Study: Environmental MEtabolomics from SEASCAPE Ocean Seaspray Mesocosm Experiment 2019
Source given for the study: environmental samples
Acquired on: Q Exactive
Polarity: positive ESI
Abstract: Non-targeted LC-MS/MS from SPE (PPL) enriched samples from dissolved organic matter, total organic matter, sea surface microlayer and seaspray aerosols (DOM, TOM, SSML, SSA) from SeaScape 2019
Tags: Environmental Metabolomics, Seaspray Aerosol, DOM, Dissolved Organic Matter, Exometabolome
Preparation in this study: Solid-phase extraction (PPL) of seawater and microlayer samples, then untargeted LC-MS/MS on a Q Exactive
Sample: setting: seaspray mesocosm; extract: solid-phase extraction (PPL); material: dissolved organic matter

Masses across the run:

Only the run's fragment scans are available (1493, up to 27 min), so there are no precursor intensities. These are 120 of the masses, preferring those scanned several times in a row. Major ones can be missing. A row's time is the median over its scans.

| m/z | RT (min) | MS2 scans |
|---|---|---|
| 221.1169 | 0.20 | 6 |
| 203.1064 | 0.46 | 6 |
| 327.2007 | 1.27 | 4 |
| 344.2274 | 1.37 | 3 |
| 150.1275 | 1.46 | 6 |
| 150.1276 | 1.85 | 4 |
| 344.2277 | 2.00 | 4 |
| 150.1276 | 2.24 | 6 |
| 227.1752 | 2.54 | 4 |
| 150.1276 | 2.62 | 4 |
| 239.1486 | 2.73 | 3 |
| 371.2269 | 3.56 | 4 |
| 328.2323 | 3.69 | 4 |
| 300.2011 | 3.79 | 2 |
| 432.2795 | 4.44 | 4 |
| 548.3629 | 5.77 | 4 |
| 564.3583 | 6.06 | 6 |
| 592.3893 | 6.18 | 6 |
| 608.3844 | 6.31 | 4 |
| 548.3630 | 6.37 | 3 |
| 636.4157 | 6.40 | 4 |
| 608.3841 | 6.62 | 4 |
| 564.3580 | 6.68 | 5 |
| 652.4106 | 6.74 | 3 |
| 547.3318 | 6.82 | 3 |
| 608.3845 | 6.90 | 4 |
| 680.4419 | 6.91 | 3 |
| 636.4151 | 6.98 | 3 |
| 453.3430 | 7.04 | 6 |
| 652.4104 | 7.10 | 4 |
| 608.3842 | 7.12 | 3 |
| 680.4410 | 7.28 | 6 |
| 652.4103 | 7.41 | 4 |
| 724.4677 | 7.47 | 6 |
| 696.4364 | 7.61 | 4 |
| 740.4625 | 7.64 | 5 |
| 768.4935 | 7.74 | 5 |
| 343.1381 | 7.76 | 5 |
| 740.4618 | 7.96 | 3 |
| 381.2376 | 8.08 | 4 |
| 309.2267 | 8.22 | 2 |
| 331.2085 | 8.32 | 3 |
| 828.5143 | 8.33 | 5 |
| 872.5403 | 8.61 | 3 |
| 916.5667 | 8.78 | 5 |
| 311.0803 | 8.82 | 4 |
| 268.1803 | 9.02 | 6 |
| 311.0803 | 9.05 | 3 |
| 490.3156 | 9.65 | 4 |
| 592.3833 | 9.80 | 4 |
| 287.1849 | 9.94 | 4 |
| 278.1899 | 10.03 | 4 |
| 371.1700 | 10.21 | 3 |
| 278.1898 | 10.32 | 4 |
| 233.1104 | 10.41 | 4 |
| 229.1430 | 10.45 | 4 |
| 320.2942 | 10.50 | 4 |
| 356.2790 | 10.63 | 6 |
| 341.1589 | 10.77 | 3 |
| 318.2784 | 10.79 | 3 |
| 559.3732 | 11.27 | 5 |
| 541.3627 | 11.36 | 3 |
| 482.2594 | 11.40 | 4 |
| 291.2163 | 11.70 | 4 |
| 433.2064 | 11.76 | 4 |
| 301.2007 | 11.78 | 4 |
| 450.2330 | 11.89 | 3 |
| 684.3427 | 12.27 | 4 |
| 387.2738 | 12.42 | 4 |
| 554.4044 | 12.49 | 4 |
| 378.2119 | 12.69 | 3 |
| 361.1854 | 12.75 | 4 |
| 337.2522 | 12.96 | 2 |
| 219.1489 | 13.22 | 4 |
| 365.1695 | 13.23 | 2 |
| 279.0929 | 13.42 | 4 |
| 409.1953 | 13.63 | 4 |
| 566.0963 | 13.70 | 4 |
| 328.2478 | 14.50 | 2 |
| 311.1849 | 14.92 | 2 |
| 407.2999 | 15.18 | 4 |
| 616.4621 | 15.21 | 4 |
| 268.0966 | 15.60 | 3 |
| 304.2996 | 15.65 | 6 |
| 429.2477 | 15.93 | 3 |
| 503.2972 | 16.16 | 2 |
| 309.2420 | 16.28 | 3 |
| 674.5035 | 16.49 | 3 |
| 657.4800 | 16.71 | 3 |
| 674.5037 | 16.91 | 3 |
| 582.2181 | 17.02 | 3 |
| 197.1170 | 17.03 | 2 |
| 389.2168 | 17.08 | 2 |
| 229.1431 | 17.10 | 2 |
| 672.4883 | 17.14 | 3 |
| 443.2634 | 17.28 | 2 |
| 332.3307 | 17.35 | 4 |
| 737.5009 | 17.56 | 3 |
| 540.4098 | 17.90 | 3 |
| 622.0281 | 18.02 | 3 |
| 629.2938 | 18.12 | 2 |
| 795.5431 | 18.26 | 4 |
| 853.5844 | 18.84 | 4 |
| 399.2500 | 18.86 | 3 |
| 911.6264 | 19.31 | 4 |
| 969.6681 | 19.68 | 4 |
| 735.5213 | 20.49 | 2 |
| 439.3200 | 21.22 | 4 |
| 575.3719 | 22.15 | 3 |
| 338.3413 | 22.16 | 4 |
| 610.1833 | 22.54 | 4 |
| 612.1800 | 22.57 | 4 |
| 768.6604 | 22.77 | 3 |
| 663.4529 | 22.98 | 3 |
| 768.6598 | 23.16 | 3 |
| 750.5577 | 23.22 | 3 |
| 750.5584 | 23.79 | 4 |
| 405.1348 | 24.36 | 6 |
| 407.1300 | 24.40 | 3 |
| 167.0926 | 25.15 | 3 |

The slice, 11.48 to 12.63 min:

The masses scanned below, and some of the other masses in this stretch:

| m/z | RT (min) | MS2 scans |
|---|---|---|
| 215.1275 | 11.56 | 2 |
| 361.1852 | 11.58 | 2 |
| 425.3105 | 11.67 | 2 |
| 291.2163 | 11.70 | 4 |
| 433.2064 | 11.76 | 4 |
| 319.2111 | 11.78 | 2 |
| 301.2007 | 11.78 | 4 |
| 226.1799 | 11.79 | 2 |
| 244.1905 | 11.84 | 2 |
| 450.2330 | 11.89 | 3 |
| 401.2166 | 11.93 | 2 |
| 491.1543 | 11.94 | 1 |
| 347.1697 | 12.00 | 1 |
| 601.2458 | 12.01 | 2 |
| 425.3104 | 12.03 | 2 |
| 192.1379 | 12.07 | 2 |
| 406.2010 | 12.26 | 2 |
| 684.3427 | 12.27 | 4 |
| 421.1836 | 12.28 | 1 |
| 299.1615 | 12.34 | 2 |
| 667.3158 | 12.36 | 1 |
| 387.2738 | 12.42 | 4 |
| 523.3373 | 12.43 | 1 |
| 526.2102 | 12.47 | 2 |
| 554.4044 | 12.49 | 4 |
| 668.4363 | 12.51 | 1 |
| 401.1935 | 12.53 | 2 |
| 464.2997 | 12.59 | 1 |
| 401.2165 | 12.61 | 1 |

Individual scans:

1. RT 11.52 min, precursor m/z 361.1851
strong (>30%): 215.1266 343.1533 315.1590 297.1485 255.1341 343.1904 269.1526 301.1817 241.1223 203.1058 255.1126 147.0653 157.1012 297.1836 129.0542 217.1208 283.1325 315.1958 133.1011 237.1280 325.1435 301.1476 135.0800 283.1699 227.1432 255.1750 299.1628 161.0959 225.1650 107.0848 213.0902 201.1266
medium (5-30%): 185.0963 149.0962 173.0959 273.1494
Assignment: The ion is C17H29O8+. This scan alone may not settle the call.

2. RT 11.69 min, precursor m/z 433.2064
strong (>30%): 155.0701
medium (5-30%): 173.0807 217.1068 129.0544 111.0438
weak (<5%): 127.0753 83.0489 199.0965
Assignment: The ion is C20H33O10+. Estimated probability 0.94.
Assigned peaks:
  111.0438 C6H7O2+
  129.0544 C6H9O3+
  155.0701 C8H11O3+
  173.0807 C8H13O4+
  217.1068 C10H17O5+

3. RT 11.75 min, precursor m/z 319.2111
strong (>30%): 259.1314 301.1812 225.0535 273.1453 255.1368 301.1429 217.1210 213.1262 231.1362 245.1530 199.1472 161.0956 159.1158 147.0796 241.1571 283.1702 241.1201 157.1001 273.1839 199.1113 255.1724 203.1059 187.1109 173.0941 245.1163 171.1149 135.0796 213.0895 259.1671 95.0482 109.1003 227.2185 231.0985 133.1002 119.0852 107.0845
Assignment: The ion is C16H31O6+. Another ion of the same compound would help confirm this.

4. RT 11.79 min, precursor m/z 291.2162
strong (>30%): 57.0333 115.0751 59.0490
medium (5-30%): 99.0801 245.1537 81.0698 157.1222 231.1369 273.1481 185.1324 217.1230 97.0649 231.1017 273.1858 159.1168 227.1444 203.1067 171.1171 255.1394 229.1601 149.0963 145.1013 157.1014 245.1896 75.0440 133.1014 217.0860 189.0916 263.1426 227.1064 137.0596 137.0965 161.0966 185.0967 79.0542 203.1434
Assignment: Ion formula probably C15H31O5+. This scan alone may not settle the call. Estimated probability 0.84.
Assigned peaks:
  57.0333 C3H5O+
  59.0490 C3H7O+
  75.0440 C3H7O2+
  79.0542 C6H7+
  81.0698 C6H9+
  97.0649 C6H9O+
  99.0801 C6H11O+
  115.0751 C6H11O2+
  133.1014 C10H13+
  137.0596 C8H9O2+
  137.0965 C9H13O+
  145.1013 C11H13+
  149.0963 C10H13O+
  157.1014 C12H13+
  157.1222 C9H17O2+
  159.1168 C12H15+
  203.1434 C14H19O+

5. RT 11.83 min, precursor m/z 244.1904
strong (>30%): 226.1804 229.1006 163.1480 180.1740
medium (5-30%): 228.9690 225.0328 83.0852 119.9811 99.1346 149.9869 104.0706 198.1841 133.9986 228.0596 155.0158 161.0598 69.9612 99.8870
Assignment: [M+H]+ of C13H25NO3; a weak lead is N-Undecanoylglycine, CCCCCCCCCCC(=O)NCC(=O)O or something close to it.

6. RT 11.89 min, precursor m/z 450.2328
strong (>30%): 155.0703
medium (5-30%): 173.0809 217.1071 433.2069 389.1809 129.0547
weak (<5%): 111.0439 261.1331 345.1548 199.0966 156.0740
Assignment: [M+NH4]+ of C20H32O10, probably 1,4,7,14,17,20-hexaoxacyclohexacosane-8,13,21,26-tetrone, O=C1CCCCC(=O)OCCOCCOC(=O)CCCCC(=O)OCCOCCO1. Estimated probability 0.73. Likely class: Carboxylic acids and derivatives.
Assigned peaks:
  111.0439 C6H7O2+
  129.0547 C6H9O3+
  155.0703 C8H11O3+
  173.0809 C8H13O4+
  217.1071 C10H17O5+
  261.1331 C12H21O6+
  389.1809 C18H29O9+ loss of C2H7NO
  433.2069 C20H33O10+ loss of NH3
Possible structures for C20H32O10 [M+NH4]+ (probability):
  1,4,7,14,17,20-hexaoxacyclohexacosane-8,13,21,26-tetrone, O=C1CCCCC(=O)OCCOCCOC(=O)CCCCC(=O)OCCOCCO1, p=0.73
  other, p=0.27

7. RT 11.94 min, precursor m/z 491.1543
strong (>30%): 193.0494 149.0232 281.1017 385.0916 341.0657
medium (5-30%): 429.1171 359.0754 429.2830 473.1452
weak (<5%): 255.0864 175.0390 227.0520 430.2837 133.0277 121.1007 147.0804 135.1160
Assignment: The ion is C24H27O11+. Estimated probability 0.99. Likely class: Carboxylic acids and derivatives.
Assigned peaks:
  149.0232 C8H5O3+
  175.0390 C10H7O3+
  193.0494 C10H9O4+
  255.0864 C12H15O6+
  281.1017 C14H17O6+
  341.0657 C18H13O7+
  359.0754 C18H15O8+
  385.0916 C20H17O8+
  429.1171 C22H21O9+ loss of C2H6O2

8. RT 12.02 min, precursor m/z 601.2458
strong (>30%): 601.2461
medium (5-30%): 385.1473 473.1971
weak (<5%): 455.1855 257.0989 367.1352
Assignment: Likely formula C26H42O14 ([M+Na]+, ion C26H42NaO14+). Estimated probability 0.92. Likely class: Carboxylic acids and derivatives. This scan alone may not settle the call.
Assigned peaks:
  257.0989 C10H18NaO6+
  367.1352 C16H24NaO8+
  473.1971 C20H34NaO11+
  601.2461 C26H42NaO14+ precursor
Possible structures for C26H42O14 [M+Na]+ (probability):
  O=C(O)CCCCC(=O)OCCOCCOC(=O)CCCCC(=O)OCCOCCOC(=O)CCCCC(=O)O (in silico), p=0.14
  other, p=0.86

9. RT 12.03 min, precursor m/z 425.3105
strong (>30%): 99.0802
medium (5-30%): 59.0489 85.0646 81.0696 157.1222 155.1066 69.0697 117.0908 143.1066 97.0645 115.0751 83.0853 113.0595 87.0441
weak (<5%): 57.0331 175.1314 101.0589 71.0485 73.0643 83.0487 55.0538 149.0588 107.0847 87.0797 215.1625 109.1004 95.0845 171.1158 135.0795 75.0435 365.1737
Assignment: [M+H]+ of C21H44O8; a weak lead is PPG (7), CC(O)COC(C)COC(C)COC(C)COC(C)COC(C)COC(C)CO or something close to it. Estimated probability 0.57. Likely class: Organooxygen compounds.
Assigned peaks:
  57.0331 C3H5O+
  59.0489 C3H7O+
  69.0697 C5H9+
  81.0696 C6H9+
  83.0853 C6H11+
  85.0646 C5H9O+
  87.0441 C4H7O2+
  97.0645 C6H9O+
  99.0802 C6H11O+
  101.0589 C5H9O2+
  113.0595 C6H9O2+
  115.0751 C6H11O2+
  117.0908 C6H13O2+
  143.1066 C8H15O2+
  155.1066 C9H15O2+
  157.1222 C9H17O2+
Possible structures for C21H44O8 [M+H]+ (probability):
  PPG (7), CC(O)COC(C)COC(C)COC(C)COC(C)COC(C)COC(C)CO, p=0.10
  other, p=0.90

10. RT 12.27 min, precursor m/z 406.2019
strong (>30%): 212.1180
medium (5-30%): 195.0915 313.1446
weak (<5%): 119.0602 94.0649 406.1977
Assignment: The ion is C26H24N5+. Estimated probability 0.98. Likely class: Benzene and substituted derivatives.
Assigned peaks:
  94.0649 C6H8N+
  119.0602 C7H7N2+
  195.0915 C13H11N2+
  212.1180 C13H14N3+
  313.1446 C20H17N4+ loss of C6H7N
  406.1977 C26H24N5+ precursor

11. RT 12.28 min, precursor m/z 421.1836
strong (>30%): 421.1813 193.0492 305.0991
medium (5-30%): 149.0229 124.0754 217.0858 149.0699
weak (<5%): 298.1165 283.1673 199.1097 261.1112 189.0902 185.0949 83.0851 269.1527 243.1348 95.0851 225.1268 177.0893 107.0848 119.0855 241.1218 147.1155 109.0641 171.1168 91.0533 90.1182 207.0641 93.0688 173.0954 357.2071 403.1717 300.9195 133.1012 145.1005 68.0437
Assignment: Ion formula probably C20H30NaO8+. This scan alone may not settle the call. Estimated probability 0.80.
Assigned peaks:
  83.0851 C6H11+
  91.0533 C7H7+
  93.0688 C7H9+
  95.0851 C7H11+
  107.0848 C8H11+
  109.0641 C7H9O+
  119.0855 C9H11+
  133.1012 C10H13+
  145.1005 C11H13+
  149.0229 C8H5O3+
  171.1168 C13H15+
  173.0954 C12H13O+
  185.0949 C13H13O+
  189.0902 C12H13O2+
  193.0492 C10H9O4+
  199.1097 C12H16NaO+
  207.0641 C11H11O4+
  217.0858 C13H13O3+
  225.1268 C16H17O+
  243.1348 C14H20NaO2+
  261.1112 C15H17O4+
  269.1527 C18H21O2+
  283.1673 C17H24NaO2+
  305.0991 C14H18NaO6+
  403.1717 C20H28NaO7+ loss of H2O
  421.1813 C20H30NaO8+ precursor

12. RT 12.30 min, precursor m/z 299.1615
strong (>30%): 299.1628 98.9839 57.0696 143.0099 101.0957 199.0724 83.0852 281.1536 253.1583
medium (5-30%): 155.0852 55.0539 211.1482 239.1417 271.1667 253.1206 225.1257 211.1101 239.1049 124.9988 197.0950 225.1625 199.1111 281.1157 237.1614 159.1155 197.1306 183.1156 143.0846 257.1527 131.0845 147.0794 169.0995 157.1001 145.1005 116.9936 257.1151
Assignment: Likely Bis(2-butoxyethyl) hydrogen phosphate, CCCCOCCOP(=O)(O)OCCOCCCC or a close isomer (C12H27O6P, [M+H]+). Estimated probability 0.77. Likely class: Organic phosphoric acids and derivatives.
Assigned peaks:
  55.0539 C4H7+
  57.0696 C4H9+
  83.0852 C6H11+
  98.9839 H4O4P+
  101.0957 C6H13O+
  124.9988 C2H6O4P+
  131.0845 C10H11+
  143.0099 C2H8O5P+
  143.0846 C11H11+
  145.1005 C11H13+
  147.0794 C10H11O+
  155.0852 C12H11+
  157.1001 C12H13+
  197.1306 C8H22O3P+
  199.0724 C6H16O5P+
  237.1614 C11H26O3P+ loss of CH2O3
  257.1151 C9H22O6P+ loss of C3H6
  271.1667 C11H28O5P+ loss of CO
  299.1628 C12H28O6P+ precursor
Possible structures for C12H27O6P [M+H]+ (probability):
  Bis(2-butoxyethyl) hydrogen phosphate, CCCCOCCOP(=O)(O)OCCOCCCC, p=0.47
  bis[2-(2-methylpropoxy)ethyl] hydrogen phosphate, CC(C)COCCOP(=O)(O)OCCOCC(C)C, p=0.03
  other, p=0.50

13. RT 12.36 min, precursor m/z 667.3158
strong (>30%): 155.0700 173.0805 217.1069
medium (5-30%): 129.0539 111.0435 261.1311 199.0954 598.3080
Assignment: Likely formula C30H50O16 ([M+H]+, ion C30H51O16+). Estimated probability 0.93. Likely class: Carboxylic acids and derivatives.
Assigned peaks:
  111.0435 C6H7O2+
  129.0539 C6H9O3+
  155.0700 C8H11O3+
  173.0805 C8H13O4+
  199.0954 C10H15O4+
  217.1069 C10H17O5+

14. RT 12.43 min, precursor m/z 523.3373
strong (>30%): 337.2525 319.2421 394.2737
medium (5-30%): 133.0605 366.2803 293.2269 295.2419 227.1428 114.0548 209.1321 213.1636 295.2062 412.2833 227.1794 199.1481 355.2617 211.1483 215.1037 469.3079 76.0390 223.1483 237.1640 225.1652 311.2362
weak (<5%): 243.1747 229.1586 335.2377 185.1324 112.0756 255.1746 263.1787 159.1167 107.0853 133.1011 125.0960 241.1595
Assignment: The ion is C28H47N2O7+.

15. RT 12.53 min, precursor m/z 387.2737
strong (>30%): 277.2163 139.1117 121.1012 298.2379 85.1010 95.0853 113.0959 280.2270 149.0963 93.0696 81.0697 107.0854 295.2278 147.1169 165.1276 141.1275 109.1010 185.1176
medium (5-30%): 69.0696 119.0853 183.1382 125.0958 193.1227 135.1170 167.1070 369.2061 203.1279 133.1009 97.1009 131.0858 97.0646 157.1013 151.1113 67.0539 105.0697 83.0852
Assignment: The ion is C21H39O6+. Estimated probability 0.97.
Assigned peaks:
  67.0539 C5H7+
  69.0696 C5H9+
  81.0697 C6H9+
  83.0852 C6H11+
  85.1010 C6H13+
  93.0696 C7H9+
  95.0853 C7H11+
  97.0646 C6H9O+
  97.1009 C7H13+
  105.0697 C8H9+
  107.0854 C8H11+
  109.1010 C8H13+
  113.0959 C7H13O+
  119.0853 C9H11+
  121.1012 C9H13+
  125.0958 C8H13O+
  131.0858 C10H11+
  133.1009 C10H13+
  135.1170 C10H15+
  139.1117 C9H15O+
  141.1275 C9H17O+
  147.1169 C11H15+
  149.0963 C10H13O+
  151.1113 C10H15O+
  157.1013 C12H13+
  165.1276 C11H17O+
  167.1070 C10H15O2+
  183.1382 C11H19O2+
  185.1176 C10H17O3+
  193.1227 C12H17O2+
  203.1279 C10H19O4+
  277.2163 C18H29O2+

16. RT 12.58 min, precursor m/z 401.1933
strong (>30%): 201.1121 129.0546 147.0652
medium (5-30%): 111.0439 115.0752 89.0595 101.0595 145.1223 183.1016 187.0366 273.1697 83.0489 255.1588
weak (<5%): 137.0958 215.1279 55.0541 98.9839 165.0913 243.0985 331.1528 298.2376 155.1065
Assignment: Formula candidates: C21H30NaO6+ 0.17. By mass alone: 147.0652 C6H11O4+, 145.1223 C8H17O2+, 129.0546 C6H9O3+, 115.0752 C6H11O2+, 111.0439 C6H7O2+, 101.0595 C5H9O2+, 89.0595 C4H9O2+, 83.0489 C5H7O+. Possible markers: 89.0595 (polyethylene glycol unit).

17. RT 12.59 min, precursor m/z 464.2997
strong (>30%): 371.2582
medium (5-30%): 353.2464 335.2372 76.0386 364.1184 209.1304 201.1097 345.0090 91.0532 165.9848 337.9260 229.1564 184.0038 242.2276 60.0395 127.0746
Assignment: The ion is C26H42NO6+. Estimated probability 0.96.
Assigned peaks:
  76.0386 C2H6NO2+
  91.0532 C7H7+
  127.0746 C7H11O2+
  335.2372 C24H31O+
  353.2464 C24H33O2+
  371.2582 C24H35O3+ loss of C2H7NO3

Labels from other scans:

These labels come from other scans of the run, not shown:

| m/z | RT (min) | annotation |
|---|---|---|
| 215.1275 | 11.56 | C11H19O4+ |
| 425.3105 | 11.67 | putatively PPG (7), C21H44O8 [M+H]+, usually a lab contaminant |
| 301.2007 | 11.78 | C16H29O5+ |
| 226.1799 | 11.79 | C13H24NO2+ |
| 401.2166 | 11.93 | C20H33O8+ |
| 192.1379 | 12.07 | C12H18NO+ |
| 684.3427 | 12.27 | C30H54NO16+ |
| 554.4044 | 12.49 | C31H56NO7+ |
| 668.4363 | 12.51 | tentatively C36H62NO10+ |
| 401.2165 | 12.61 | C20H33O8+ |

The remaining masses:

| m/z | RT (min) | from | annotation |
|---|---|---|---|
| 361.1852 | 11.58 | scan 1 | probably C17H29O8+ |
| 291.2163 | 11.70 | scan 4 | tentatively C15H31O5+ |
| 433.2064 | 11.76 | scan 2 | C20H33O10+ |
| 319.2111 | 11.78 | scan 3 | probably C16H31O6+ |
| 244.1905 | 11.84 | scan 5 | tentatively N-Undecanoylglycine or an isomer, C13H25NO3 [M+H]+ |
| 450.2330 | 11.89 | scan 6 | likely 1,4,7,14,17,20-hexaoxacyclohexacosane-8,13,21,26-tetrone, C20H32O10 [M+NH4]+, usually a lab contaminant |
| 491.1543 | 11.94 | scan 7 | C24H27O11+ |
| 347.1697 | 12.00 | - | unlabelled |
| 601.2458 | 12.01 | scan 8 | probably C26H42O14 [M+Na]+ |
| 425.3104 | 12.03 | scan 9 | tentatively PPG (7) or an isomer, C21H44O8 [M+H]+, usually a lab contaminant |
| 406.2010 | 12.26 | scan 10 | C26H24N5+ |
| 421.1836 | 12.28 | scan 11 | tentatively C20H30NaO8+ |
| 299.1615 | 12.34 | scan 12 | likely Bis(2-butoxyethyl) hydrogen phosphate or an isomer, C12H27O6P [M+H]+, usually a lab contaminant |
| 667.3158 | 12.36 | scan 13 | probably C30H50O16 [M+H]+ |
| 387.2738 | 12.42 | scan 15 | C21H39O6+ |
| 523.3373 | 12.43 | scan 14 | probably C28H47N2O7+ |
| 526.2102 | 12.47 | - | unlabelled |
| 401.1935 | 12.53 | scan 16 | unlabelled |
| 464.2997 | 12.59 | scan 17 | C26H42NO6+ |